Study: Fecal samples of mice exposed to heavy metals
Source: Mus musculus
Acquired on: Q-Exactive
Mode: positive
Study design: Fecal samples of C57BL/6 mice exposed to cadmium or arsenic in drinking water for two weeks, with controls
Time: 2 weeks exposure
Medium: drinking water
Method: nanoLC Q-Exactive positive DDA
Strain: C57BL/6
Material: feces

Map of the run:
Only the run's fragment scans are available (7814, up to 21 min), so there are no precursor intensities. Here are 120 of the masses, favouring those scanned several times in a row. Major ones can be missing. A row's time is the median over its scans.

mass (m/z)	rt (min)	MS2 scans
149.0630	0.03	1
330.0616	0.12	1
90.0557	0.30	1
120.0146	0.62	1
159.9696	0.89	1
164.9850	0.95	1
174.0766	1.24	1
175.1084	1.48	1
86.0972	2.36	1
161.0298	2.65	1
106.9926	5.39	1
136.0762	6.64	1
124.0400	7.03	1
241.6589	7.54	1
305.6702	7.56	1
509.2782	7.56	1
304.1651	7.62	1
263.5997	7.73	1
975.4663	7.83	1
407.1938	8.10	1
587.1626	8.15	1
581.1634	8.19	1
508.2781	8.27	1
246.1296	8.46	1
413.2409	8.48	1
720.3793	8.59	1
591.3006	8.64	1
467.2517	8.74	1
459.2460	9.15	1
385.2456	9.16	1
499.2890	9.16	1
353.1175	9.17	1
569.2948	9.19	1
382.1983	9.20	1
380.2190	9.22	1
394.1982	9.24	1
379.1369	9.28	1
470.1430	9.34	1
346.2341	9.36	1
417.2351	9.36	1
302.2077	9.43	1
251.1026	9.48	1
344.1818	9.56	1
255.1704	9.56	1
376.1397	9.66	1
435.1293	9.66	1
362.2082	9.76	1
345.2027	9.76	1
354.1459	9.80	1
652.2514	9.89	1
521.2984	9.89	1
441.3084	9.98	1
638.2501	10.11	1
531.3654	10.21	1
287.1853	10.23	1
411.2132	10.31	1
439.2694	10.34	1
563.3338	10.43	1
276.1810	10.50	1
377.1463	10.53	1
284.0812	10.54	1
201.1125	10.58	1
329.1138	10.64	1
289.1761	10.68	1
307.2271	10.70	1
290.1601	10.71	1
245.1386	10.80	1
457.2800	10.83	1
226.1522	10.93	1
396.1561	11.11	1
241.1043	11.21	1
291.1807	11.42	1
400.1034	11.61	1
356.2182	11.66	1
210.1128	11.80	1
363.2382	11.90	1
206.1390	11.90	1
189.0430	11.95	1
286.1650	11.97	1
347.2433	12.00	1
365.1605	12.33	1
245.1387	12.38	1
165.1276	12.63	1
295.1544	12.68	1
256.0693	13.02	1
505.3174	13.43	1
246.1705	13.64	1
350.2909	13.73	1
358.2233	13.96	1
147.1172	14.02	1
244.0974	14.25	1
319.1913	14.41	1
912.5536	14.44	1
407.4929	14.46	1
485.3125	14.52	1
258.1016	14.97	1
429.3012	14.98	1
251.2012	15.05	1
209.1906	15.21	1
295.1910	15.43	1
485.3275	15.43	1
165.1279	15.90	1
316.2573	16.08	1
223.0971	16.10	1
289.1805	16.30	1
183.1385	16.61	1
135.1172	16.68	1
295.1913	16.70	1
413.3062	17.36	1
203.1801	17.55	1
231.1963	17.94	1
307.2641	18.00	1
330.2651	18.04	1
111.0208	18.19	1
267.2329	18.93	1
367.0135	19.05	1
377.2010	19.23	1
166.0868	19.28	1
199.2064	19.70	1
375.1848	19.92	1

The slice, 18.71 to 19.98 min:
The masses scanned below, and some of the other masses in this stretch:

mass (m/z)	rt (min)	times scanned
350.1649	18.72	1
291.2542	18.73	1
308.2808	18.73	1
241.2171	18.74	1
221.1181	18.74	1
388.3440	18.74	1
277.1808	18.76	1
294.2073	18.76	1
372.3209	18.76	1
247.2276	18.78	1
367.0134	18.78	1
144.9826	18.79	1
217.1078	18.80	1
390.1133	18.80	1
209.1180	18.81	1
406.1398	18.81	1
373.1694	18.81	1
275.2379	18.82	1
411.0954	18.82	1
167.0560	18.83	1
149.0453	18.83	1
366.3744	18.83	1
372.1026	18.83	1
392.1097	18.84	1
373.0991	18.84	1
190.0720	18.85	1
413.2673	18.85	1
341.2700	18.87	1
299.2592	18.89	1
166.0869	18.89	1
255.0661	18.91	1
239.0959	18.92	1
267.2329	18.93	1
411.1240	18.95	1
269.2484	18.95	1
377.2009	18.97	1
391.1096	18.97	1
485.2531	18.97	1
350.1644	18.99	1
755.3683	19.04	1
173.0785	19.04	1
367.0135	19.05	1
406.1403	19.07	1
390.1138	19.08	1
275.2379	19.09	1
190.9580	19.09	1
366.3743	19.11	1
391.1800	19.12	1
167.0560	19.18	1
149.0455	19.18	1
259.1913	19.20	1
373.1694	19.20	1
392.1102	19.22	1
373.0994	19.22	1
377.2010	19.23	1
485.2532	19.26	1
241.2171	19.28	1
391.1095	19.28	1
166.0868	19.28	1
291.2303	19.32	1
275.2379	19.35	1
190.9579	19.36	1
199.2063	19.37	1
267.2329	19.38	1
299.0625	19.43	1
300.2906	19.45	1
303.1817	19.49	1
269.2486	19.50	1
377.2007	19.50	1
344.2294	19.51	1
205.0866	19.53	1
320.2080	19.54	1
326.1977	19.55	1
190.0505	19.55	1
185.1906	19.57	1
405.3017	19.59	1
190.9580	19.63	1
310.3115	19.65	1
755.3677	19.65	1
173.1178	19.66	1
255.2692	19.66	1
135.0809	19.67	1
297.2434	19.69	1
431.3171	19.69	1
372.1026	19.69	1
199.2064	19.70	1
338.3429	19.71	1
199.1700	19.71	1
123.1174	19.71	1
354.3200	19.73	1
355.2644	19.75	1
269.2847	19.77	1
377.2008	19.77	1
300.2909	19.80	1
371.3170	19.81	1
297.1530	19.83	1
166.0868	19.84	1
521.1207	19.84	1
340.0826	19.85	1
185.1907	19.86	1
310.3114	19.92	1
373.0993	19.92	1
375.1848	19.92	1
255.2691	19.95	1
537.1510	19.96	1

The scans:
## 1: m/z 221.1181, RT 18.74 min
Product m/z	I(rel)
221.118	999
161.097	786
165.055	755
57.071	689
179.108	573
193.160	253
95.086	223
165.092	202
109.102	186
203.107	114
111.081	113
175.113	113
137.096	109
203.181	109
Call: Ion formula C13H17O3+; adduct and structure open. A better scan would help confirm this. Estimated probability 0.98.
Assigned peaks: m/z 221.118 C13H17O3+ (precursor) | m/z 203.107 C13H15O2+ | m/z 179.108 C11H15O2+ | m/z 175.113 C12H15O+ | m/z 165.092 C10H13O2+ | m/z 165.055 C9H9O3+ | m/z 161.097 C11H13O+ | m/z 137.096 C9H13O+ | m/z 111.081 C7H11O+ | m/z 109.102 C8H13+ | m/z 95.086 C7H11+ | m/z 57.071 C4H9+

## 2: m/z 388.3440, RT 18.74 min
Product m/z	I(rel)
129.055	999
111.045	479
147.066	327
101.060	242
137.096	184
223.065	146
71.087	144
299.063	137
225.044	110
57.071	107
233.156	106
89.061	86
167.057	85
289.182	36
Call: [M+NH4]+ of C22H42O4; a weak lead is Di(2-ethylhexyl) adipate, CCCCC(CC)COC(=O)CCCCC(=O)OCC(CC)CCCC or something close to it. Estimated probability 0.52.
Assigned peaks: m/z 147.066 C6H11O4+ | m/z 137.096 C9H13O+ | m/z 129.055 C6H9O3+ | m/z 111.045 C6H7O2+ | m/z 101.060 C5H9O2+ | m/z 71.087 C5H11+ | m/z 57.071 C4H9+
Ranked candidates for C22H42O4 [M+NH4]+: 0.23 Di(2-ethylhexyl) adipate, CCCCC(CC)COC(=O)CCCCC(=O)OCC(CC)CCCC | 0.15 Dioctyl adipate, CCCCCCCCOC(=O)CCCCC(=O)OCCCCCCCC | 0.06 dioctan-2-yl hexanedioate, CCCCCCC(C)OC(=O)CCCCC(=O)OC(C)CCCCCC | 0.56 not listed

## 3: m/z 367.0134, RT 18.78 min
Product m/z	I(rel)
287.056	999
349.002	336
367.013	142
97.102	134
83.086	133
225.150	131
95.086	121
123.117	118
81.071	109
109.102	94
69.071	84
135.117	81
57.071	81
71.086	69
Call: Tentative composition C15H11O9S+. Estimated probability 0.51.
Assigned peaks: m/z 367.013 C15H11O9S+ (precursor) | m/z 349.002 C15H9O8S+ | m/z 287.056 C15H11O6+

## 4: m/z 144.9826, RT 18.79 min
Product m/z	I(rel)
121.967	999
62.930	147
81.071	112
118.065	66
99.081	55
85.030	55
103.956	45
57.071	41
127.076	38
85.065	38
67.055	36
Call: Reads as inorganic or metal-containing ion. A better scan would help confirm this. Estimated probability 0.78.

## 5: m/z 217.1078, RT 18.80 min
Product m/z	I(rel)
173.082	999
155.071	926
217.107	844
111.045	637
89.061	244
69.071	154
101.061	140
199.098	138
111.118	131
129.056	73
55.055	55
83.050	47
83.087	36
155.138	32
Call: [M+H]+ of C10H16O5; best candidate, uncertain: Lactone G (AA-DEG), O=C1CCCCC(=O)OCCOCCO1. Estimated probability 0.61.
Assigned peaks: m/z 217.107 C10H17O5+ (precursor) | m/z 199.098 C10H15O4+ | m/z 173.082 C8H13O4+ | m/z 155.071 C8H11O3+ | m/z 129.056 C6H9O3+ | m/z 111.118 C8H15+ | m/z 111.045 C6H7O2+ | m/z 101.061 C5H9O2+ | m/z 89.061 C4H9O2+ | m/z 83.050 C5H7O+ | m/z 69.071 C5H9+ | m/z 55.055 C4H7+
Ranked candidates for C10H16O5 [M+H]+: 0.61 Lactone G (AA-DEG), O=C1CCCCC(=O)OCCOCCO1 | 0.39 not listed

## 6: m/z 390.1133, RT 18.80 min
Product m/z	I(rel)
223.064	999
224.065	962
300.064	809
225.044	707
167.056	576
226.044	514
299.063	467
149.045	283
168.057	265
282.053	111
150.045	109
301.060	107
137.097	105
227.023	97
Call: Reads as siloxane background ion. Estimated probability 0.95.

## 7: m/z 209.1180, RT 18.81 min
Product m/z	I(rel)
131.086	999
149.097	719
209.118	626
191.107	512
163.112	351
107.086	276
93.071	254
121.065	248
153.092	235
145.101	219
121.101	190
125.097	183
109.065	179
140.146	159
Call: [M+H-H2O]+ of C12H18O4; a weak lead is 12-hydroxyjasmonic acid, O=C(O)CC1CCC(=O)C1CC=CCCO or something close to it. Estimated probability 0.61.
Assigned peaks: m/z 209.118 C12H17O3+ (precursor) | m/z 191.107 C12H15O2+ | m/z 163.112 C11H15O+ | m/z 153.092 C9H13O2+ | m/z 149.097 C10H13O+ | m/z 145.101 C11H13+ | m/z 131.086 C10H11+ | m/z 125.097 C8H13O+ | m/z 121.101 C9H13+ | m/z 121.065 C8H9O+ | m/z 109.065 C7H9O+ | m/z 107.086 C8H11+ | m/z 93.071 C7H9+
Ranked candidates for C12H18O4 [M+H-H2O]+: 0.22 12-hydroxyjasmonic acid, O=C(O)CC1CCC(=O)C1CC=CCCO | 0.06 4'-hydroxyjasmonic acid, CC(O)C=CCC1C(=O)CCC1CC(=O)O | 0.72 not listed

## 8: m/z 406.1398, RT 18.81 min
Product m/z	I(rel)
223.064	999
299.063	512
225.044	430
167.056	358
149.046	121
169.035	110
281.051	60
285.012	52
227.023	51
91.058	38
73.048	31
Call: Reads as siloxane background ion. Estimated probability 0.95.

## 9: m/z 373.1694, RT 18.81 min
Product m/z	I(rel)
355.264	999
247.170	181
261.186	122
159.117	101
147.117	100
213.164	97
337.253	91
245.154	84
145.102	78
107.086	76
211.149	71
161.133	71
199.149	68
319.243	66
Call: Fragments with one fitting formula: 161.133 C12H17+, 159.117 C12H15+, 147.117 C11H15+, 145.102 C11H13+, 107.086 C8H11+. Formula: undetermined. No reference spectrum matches.

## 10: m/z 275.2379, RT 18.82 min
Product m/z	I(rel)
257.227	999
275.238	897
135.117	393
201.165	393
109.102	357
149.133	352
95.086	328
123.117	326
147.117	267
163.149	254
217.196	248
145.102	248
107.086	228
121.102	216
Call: Ion formula C19H31O+; adduct and structure open. Estimated probability 1.00.
Assigned peaks: m/z 275.238 C19H31O+ (precursor) | m/z 257.227 C19H29+ | m/z 217.196 C16H25+ | m/z 201.165 C15H21+ | m/z 163.149 C12H19+ | m/z 149.133 C11H17+ | m/z 147.117 C11H15+ | m/z 145.102 C11H13+ | m/z 135.117 C10H15+ | m/z 123.117 C9H15+ | m/z 121.102 C9H13+ | m/z 109.102 C8H13+ | m/z 107.086 C8H11+ | m/z 95.086 C7H11+

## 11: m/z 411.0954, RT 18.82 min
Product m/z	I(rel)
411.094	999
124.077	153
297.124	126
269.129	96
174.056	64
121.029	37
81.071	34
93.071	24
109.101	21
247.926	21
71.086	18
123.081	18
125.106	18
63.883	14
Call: Fragments with one fitting formula: 124.077 C7H10NO+, 123.081 C8H11O+, 109.101 C8H13+, 93.071 C7H9+, 81.071 C6H9+, 71.086 C5H11+. Formula: undetermined. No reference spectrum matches.

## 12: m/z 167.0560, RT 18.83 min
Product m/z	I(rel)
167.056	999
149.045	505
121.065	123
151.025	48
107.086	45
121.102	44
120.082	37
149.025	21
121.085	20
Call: Reads as siloxane background ion. Estimated probability 0.95.

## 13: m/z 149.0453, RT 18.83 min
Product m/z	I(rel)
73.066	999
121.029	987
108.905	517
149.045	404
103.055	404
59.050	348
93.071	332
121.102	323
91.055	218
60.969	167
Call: Fragments with one fitting formula: 73.066 C4H9O+, 59.050 C3H7O+. Formula: undetermined. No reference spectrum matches.

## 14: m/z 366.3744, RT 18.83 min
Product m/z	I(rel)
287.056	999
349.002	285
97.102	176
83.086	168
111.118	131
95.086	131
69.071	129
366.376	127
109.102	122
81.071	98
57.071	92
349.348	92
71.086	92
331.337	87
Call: Fragments with one fitting formula: 111.118 C8H15+, 109.102 C8H13+, 97.102 C7H13+, 95.086 C7H11+, 83.086 C6H11+, 81.071 C6H9+, 71.086 C5H11+, 69.071 C5H9+, 57.071 C4H9+. Formula: undetermined. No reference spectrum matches.

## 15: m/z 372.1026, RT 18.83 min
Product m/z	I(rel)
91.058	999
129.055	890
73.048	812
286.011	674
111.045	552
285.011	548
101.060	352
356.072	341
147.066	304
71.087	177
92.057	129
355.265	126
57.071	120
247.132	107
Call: Reads as metal adduct ion. A better scan would help confirm this. Estimated probability 0.91.

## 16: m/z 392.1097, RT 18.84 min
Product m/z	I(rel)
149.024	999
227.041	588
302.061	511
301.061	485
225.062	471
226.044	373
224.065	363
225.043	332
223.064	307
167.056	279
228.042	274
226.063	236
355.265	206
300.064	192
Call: Formula: undetermined. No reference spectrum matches.

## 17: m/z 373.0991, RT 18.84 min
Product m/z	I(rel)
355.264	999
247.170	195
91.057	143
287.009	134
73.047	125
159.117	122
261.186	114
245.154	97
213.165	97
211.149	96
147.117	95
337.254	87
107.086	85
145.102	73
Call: Reads as siloxane background ion. A better scan would help confirm this. Estimated probability 0.93.

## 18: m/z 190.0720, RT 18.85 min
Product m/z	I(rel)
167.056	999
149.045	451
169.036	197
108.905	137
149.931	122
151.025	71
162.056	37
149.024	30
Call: Reads as siloxane background ion. Estimated probability 0.95.

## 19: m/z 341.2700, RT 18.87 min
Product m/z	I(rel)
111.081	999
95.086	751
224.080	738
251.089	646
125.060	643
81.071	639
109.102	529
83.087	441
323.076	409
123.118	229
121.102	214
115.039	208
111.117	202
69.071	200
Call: Likely formula C20H36O4 ([M+H]+, ion C20H37O4+). Estimated probability 0.85.
Assigned peaks: m/z 125.060 C7H9O2+ | m/z 123.118 C9H15+ | m/z 121.102 C9H13+ | m/z 115.039 C5H7O3+ | m/z 111.117 C8H15+ | m/z 111.081 C7H11O+ | m/z 109.102 C8H13+ | m/z 95.086 C7H11+ | m/z 83.087 C6H11+ | m/z 81.071 C6H9+ | m/z 69.071 C5H9+

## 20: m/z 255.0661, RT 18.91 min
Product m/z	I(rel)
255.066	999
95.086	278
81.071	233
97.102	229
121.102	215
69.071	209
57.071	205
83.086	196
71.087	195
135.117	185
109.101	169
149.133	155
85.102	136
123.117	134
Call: Fragments with one fitting formula: 71.087 C5H11+, 69.071 C5H9+, 57.071 C4H9+. Formula: undetermined. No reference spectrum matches.

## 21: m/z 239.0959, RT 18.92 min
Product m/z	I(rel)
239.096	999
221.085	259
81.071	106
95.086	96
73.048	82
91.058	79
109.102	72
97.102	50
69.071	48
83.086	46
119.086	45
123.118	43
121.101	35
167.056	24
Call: Probably not a sample metabolite as such: magnesium adduct ion, MgC11H19O2S+. Estimated probability 0.96.

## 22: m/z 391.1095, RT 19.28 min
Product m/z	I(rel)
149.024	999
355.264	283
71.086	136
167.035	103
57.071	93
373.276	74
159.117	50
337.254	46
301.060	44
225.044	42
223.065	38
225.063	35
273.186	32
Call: Fragments with one fitting formula: 71.086 C5H11+, 57.071 C4H9+. Formula: undetermined. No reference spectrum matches.

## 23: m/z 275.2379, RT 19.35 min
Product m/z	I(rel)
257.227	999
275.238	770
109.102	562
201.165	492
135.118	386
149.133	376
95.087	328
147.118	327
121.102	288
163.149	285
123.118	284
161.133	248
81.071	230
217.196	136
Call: Ion formula C19H31O+; adduct and structure open. Estimated probability 1.00.
Assigned peaks: m/z 275.238 C19H31O+ (precursor) | m/z 257.227 C19H29+ | m/z 217.196 C16H25+ | m/z 201.165 C15H21+ | m/z 163.149 C12H19+ | m/z 161.133 C12H17+ | m/z 149.133 C11H17+ | m/z 147.118 C11H15+ | m/z 135.118 C10H15+ | m/z 123.118 C9H15+ | m/z 121.102 C9H13+ | m/z 109.102 C8H13+ | m/z 95.087 C7H11+ | m/z 81.071 C6H9+

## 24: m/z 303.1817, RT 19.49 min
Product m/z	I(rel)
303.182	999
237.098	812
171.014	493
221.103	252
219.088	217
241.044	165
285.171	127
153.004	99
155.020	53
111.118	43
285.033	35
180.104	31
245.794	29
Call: Losses from the precursor: H2O to 285.171. Fragments with one fitting formula: 111.118 C8H15+. Formula: undetermined. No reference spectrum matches.

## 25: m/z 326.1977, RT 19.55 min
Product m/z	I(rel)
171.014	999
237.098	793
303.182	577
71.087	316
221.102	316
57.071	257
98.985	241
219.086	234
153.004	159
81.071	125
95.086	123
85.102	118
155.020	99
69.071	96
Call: Fragments with one fitting formula: 95.086 C7H11+, 85.102 C6H13+, 81.071 C6H9+, 71.087 C5H11+, 69.071 C5H9+, 57.071 C4H9+. Formula: undetermined. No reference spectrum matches.

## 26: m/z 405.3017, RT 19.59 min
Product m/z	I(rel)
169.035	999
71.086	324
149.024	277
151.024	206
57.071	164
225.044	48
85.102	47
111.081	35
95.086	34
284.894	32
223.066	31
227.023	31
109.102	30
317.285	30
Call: Tentative composition C25H41O4+. Much of the strong signal is not assigned to this ion.

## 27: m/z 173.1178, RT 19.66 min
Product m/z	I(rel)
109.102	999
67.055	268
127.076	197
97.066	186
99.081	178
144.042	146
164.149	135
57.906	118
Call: Likely formula C9H16O3 ([M+H]+, ion C9H17O3+). Estimated probability 0.93.
Assigned peaks: m/z 127.076 C7H11O2+ | m/z 109.102 C8H13+ | m/z 99.081 C6H11O+ | m/z 97.066 C6H9O+ | m/z 67.055 C5H7+
Ranked candidates for C9H16O3 [M+H]+: 0.24 4-hydroxybut-2-enyl pentanoate, CCCCC(=O)OCC=CCO | 0.08 [(E)-4-hydroxybut-2-enyl] 2-methylbutanoate, CCC(C)C(=O)OCC=CCO | 0.05 FA 9:1+1O, O=CCCCCCCCC(=O)O | 0.03 2-oxononanoic acid, CCCCCCCC(=O)C(=O)O | 0.60 not listed

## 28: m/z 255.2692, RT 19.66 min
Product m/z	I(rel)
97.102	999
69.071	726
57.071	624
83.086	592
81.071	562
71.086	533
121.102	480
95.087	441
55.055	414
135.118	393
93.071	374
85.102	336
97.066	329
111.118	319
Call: Ion formula C17H35O+; adduct and structure open. Estimated probability 0.95.
Assigned peaks: m/z 111.118 C8H15+ | m/z 97.102 C7H13+ | m/z 95.087 C7H11+ | m/z 85.102 C6H13+ | m/z 83.086 C6H11+ | m/z 81.071 C6H9+ | m/z 71.086 C5H11+ | m/z 69.071 C5H9+ | m/z 57.071 C4H9+ | m/z 55.055 C4H7+

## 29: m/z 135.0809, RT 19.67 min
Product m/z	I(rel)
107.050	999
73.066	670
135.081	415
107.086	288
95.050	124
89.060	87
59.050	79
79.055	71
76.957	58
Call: Ion formula C9H11O+; adduct and structure open. Estimated probability 0.97.
Assigned peaks: m/z 135.081 C9H11O+ (precursor) | m/z 107.086 C8H11+ | m/z 107.050 C7H7O+ | m/z 95.050 C6H7O+ | m/z 79.055 C6H7+ | m/z 59.050 C3H7O+

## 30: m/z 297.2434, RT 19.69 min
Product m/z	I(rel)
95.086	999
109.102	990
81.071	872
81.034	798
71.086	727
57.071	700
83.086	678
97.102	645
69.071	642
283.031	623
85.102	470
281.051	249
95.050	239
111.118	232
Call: Ion formula C18H33O3+; adduct and structure open. Estimated probability 1.00.
Assigned peaks: m/z 111.118 C8H15+ | m/z 109.102 C8H13+ | m/z 97.102 C7H13+ | m/z 95.086 C7H11+ | m/z 95.050 C6H7O+ | m/z 85.102 C6H13+ | m/z 83.086 C6H11+ | m/z 81.071 C6H9+ | m/z 81.034 C5H5O+ | m/z 71.086 C5H11+ | m/z 69.071 C5H9+ | m/z 57.071 C4H9+

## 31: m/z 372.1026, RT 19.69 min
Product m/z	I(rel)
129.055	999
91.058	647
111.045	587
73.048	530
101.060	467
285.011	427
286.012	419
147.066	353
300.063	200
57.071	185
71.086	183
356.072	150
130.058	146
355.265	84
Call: Reads as metal adduct ion. A better scan would help confirm this. Estimated probability 0.91.

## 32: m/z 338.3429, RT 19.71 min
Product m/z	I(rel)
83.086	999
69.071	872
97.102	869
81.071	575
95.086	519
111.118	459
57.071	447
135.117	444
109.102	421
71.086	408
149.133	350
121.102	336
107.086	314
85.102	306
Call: FA 22:1 amide, C22H43NO, [M+H]+ (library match). Double-bond position and branching are not determined.
Assigned peaks: m/z 149.133 C11H17+ | m/z 135.117 C10H15+ | m/z 121.102 C9H13+ | m/z 111.118 C8H15+ | m/z 109.102 C8H13+ | m/z 107.086 C8H11+ | m/z 97.102 C7H13+ | m/z 95.086 C7H11+ | m/z 85.102 C6H13+ | m/z 83.086 C6H11+ | m/z 81.071 C6H9+ | m/z 71.086 C5H11+ | m/z 69.071 C5H9+ | m/z 57.071 C4H9+

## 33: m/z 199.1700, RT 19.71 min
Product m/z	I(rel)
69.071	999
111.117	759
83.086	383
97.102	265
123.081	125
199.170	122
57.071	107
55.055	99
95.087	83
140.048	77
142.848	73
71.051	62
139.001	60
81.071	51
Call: Ion formula C12H23O2+; adduct and structure open. Estimated probability 1.00.
Assigned peaks: m/z 199.170 C12H23O2+ (precursor) | m/z 111.117 C8H15+ | m/z 97.102 C7H13+ | m/z 95.087 C7H11+ | m/z 83.086 C6H11+ | m/z 81.071 C6H9+ | m/z 71.051 C4H7O+ | m/z 69.071 C5H9+ | m/z 57.071 C4H9+ | m/z 55.055 C4H7+

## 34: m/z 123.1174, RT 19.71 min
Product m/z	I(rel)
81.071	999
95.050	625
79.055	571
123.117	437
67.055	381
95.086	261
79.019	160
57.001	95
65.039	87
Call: Ion formula C9H15+; adduct and structure open. Estimated probability 1.00.
Assigned peaks: m/z 123.117 C9H15+ (precursor) | m/z 95.086 C7H11+ | m/z 81.071 C6H9+ | m/z 79.055 C6H7+ | m/z 67.055 C5H7+ | m/z 65.039 C5H5+

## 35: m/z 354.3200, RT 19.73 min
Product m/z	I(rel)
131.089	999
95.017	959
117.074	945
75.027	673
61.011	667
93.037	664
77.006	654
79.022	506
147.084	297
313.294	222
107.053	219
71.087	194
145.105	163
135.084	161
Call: Fragments with one fitting formula: 71.087 C5H11+. Formula: undetermined. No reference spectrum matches.

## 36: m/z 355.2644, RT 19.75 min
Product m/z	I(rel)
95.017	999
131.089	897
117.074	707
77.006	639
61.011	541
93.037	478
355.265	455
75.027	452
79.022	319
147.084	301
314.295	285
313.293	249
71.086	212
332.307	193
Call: Ion formula C24H35O2+; adduct and structure open. A better scan would help confirm this. Much of the strong signal is not assigned to this ion.

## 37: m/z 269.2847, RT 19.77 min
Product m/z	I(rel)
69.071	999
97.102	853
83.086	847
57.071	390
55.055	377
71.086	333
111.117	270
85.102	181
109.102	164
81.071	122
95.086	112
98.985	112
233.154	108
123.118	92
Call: Tentatively the lipid FOH 18:1 (C18H36O, [M+H]+). Estimated probability 0.57.
Assigned peaks: m/z 123.118 C9H15+ | m/z 111.117 C8H15+ | m/z 109.102 C8H13+ | m/z 97.102 C7H13+ | m/z 95.086 C7H11+ | m/z 85.102 C6H13+ | m/z 83.086 C6H11+ | m/z 81.071 C6H9+ | m/z 71.086 C5H11+ | m/z 69.071 C5H9+ | m/z 57.071 C4H9+ | m/z 55.055 C4H7+

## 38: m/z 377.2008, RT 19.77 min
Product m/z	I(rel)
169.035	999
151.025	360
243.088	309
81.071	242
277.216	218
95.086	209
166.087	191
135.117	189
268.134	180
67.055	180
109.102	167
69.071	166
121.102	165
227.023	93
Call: Tentative composition C18H33O6S+. A better scan would help confirm this. Estimated probability 0.69.
Assigned peaks: m/z 243.088 C11H15O6+ | m/z 151.025 C4H7O6+ | m/z 135.117 C10H15+ | m/z 121.102 C9H13+ | m/z 109.102 C8H13+ | m/z 95.086 C7H11+ | m/z 81.071 C6H9+ | m/z 69.071 C5H9+ | m/z 67.055 C5H7+

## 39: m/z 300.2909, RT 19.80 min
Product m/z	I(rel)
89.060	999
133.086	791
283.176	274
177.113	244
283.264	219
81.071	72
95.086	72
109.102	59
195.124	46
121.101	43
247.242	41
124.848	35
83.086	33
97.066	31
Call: Ion formula C18H38NO2+; adduct and structure open. Much of the strong signal is not assigned to this ion.

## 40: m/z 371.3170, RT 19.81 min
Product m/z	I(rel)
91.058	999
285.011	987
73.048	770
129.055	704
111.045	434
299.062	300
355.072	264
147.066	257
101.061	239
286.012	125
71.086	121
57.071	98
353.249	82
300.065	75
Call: Ion formula C22H43O4+; adduct and structure open. A better scan would help confirm this. Much of the strong signal is not assigned to this ion.

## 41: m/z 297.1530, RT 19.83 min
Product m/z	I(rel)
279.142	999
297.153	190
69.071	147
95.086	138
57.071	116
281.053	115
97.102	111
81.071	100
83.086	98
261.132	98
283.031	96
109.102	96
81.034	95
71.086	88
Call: Losses from the precursor: H2O to 279.142. Candidate ion formulas, none certain: C16H25O3S+, score 0.88. The first would be C16H24O3S as [M+H]+. Under C16H25O3S+: fragments: 279.142 C16H23O2S+, 261.132 C16H21OS+, 109.102 C8H13+, 97.102 C7H13+, 95.086 C7H11+, 83.086 C6H11+, 81.071 C6H9+, 81.034 C5H5O+, 71.086 C5H11+, 69.071 C5H9+, 57.071 C4H9+. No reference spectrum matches.

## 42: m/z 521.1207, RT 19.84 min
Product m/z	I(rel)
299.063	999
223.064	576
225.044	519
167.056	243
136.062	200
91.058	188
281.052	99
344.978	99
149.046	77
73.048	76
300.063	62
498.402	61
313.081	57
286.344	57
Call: Reads as siloxane background ion. Estimated probability 0.95.

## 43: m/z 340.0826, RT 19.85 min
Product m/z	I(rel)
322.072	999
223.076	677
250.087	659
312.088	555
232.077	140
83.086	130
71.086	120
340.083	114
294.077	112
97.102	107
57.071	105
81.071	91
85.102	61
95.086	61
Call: Likely formula C18H13NO6 ([M+H]+, ion C18H14NO6+). Estimated probability 0.84.
Assigned peaks: m/z 340.083 C18H14NO6+ (precursor) | m/z 322.072 C18H12NO5+ | m/z 312.088 C17H14NO5+ | m/z 294.077 C17H12NO4+ | m/z 250.087 C16H12NO2+ | m/z 232.077 C16H10NO+ | m/z 223.076 C15H11O2+
Ranked candidates for C18H13NO6 [M+H]+: 0.18 O=C(O)c1ccc2c(c1)C(=O)N(C(Cc1ccccc1)C(=O)O)C2=O | 0.10 3,4-bis(4-hydroxyphenyl)-1H-pyrrole-2,5-dicarboxylic acid, O=C(O)c1[nH]c(C(=O)O)c(-c2ccc(O)cc2)c1-c1ccc(O)cc1 | 0.72 not listed

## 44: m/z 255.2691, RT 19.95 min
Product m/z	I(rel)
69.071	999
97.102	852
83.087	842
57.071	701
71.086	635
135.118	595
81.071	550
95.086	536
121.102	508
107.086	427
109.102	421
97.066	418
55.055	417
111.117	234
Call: Ion formula C17H35O+; adduct and structure open. Estimated probability 0.95.
Assigned peaks: m/z 111.117 C8H15+ | m/z 109.102 C8H13+ | m/z 97.102 C7H13+ | m/z 95.086 C7H11+ | m/z 83.087 C6H11+ | m/z 81.071 C6H9+ | m/z 71.086 C5H11+ | m/z 69.071 C5H9+ | m/z 57.071 C4H9+ | m/z 55.055 C4H7+

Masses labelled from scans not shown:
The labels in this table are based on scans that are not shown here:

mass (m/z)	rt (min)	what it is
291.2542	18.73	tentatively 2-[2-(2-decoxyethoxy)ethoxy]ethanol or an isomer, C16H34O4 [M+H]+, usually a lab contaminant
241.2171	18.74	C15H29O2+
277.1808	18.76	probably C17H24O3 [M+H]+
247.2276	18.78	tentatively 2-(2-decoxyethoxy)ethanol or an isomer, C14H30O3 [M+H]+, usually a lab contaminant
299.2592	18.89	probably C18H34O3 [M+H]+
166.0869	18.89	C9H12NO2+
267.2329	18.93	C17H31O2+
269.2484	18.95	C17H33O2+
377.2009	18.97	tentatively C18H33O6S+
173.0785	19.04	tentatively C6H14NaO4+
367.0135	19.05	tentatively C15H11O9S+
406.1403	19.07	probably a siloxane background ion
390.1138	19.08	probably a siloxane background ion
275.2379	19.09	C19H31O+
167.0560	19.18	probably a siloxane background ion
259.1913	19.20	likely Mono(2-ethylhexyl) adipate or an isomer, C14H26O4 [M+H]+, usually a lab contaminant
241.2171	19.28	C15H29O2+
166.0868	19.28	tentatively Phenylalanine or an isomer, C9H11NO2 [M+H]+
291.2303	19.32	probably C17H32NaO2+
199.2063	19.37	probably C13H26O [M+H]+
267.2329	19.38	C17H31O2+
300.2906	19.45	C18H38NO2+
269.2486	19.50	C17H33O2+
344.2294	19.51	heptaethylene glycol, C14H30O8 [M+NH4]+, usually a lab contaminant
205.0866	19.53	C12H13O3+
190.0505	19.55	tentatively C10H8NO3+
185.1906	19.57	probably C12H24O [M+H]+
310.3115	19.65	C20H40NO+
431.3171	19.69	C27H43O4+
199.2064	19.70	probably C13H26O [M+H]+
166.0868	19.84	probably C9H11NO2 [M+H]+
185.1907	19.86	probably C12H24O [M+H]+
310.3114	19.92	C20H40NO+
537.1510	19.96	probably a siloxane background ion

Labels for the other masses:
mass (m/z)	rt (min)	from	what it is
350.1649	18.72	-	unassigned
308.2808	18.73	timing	probably [M+NH4]+ of the molecule that gives 291.2542 (tentatively 2-[2-(2-decoxyethoxy)ethoxy]ethanol or an isomer), usually a lab contaminant
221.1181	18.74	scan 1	probably C13H17O3+
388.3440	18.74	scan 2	tentatively Di(2-ethylhexyl) adipate or an isomer, C22H42O4 [M+NH4]+, usually a lab contaminant
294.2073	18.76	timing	probably [M+NH4]+ of the molecule that gives 277.1808 (C17H24O3)
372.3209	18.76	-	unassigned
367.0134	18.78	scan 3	tentatively C15H11O9S+
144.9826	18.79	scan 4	probably an inorganic or metal-containing ion
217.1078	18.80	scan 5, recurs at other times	tentatively Lactone G (AA-DEG), C10H16O5 [M+H]+, usually a lab contaminant (perhaps background, or a peak's tail)
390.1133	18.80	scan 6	probably a siloxane background ion
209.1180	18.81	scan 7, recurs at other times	tentatively 12-hydroxyjasmonic acid or an isomer, C12H18O4 [M+H-H2O]+ (perhaps background, or a peak's tail)
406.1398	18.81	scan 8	probably a siloxane background ion
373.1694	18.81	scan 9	unassigned
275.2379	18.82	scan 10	C19H31O+
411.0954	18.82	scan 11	unassigned
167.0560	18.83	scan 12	probably a siloxane background ion
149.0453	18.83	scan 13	unassigned
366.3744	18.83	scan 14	unassigned
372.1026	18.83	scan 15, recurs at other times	probably a metal adduct ion (perhaps background, or a peak's tail)
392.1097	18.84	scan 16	unassigned
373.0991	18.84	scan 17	probably a siloxane background ion
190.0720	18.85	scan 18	probably a siloxane background ion
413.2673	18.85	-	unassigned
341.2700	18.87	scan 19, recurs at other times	probably C20H36O4 [M+H]+ (perhaps background, or a peak's tail)
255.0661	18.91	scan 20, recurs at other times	unassigned (perhaps background, or a peak's tail)
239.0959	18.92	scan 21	probably a magnesium adduct ion
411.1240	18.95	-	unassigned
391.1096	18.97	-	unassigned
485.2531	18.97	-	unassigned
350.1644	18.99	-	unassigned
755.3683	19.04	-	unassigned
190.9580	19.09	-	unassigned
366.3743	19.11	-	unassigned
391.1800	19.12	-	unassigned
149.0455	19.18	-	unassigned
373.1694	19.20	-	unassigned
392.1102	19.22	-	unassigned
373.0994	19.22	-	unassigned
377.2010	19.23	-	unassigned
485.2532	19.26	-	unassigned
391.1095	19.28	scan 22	unassigned
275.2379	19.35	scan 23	C19H31O+
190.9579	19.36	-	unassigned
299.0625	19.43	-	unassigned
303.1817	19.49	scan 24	unassigned
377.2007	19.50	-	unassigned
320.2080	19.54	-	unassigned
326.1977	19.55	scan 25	unassigned
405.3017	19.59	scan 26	tentatively C25H41O4+ (the spectrum may be mixed)
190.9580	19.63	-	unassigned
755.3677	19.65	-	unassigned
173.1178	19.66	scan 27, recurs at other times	probably C9H16O3 [M+H]+ (perhaps background, or a peak's tail)
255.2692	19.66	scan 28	C17H35O+
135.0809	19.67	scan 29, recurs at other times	C9H11O+ (perhaps background, or a peak's tail)
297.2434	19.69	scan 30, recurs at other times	C18H33O3+ (perhaps background, or a peak's tail)
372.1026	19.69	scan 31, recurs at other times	probably a metal adduct ion (perhaps background, or a peak's tail)
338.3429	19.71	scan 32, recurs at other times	putatively FA 22:1 amide, C22H43NO [M+H]+, usually a lab contaminant (perhaps background, or a peak's tail)
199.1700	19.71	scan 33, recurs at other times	C12H23O2+ (perhaps background, or a peak's tail)
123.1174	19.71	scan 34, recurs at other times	C9H15+ (perhaps background, or a peak's tail)
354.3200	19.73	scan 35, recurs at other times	unassigned (perhaps background, or a peak's tail)
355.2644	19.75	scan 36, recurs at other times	probably C24H35O2+ (the spectrum may be mixed) (perhaps background, or a peak's tail)
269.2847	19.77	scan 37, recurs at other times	tentatively FOH 18:1, C18H36O [M+H]+ (perhaps background, or a peak's tail)
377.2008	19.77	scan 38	tentatively C18H33O6S+
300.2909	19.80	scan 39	probably C18H38NO2+ (the spectrum may be mixed)
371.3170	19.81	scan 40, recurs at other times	probably C22H43O4+ (the spectrum may be mixed) (perhaps background, or a peak's tail)
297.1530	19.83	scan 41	unassigned
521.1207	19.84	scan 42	probably a siloxane background ion
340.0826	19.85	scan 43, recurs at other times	probably C18H13NO6 [M+H]+ (perhaps background, or a peak's tail)
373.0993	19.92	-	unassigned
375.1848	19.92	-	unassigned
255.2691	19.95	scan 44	C17H35O+

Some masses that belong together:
- At 18.73 min, 2 masses probably come from one molecule, tentatively 2-[2-(2-decoxyethoxy)ethoxy]ethanol or an isomer (C16H34O4), usually a lab contaminant: 291.2542 [M+H]+ and 308.2808 [M+NH4]+.
- At 18.76 min, 2 masses probably come from one molecule, C17H24O3: 277.1808 [M+H]+ and 294.2073 [M+NH4]+.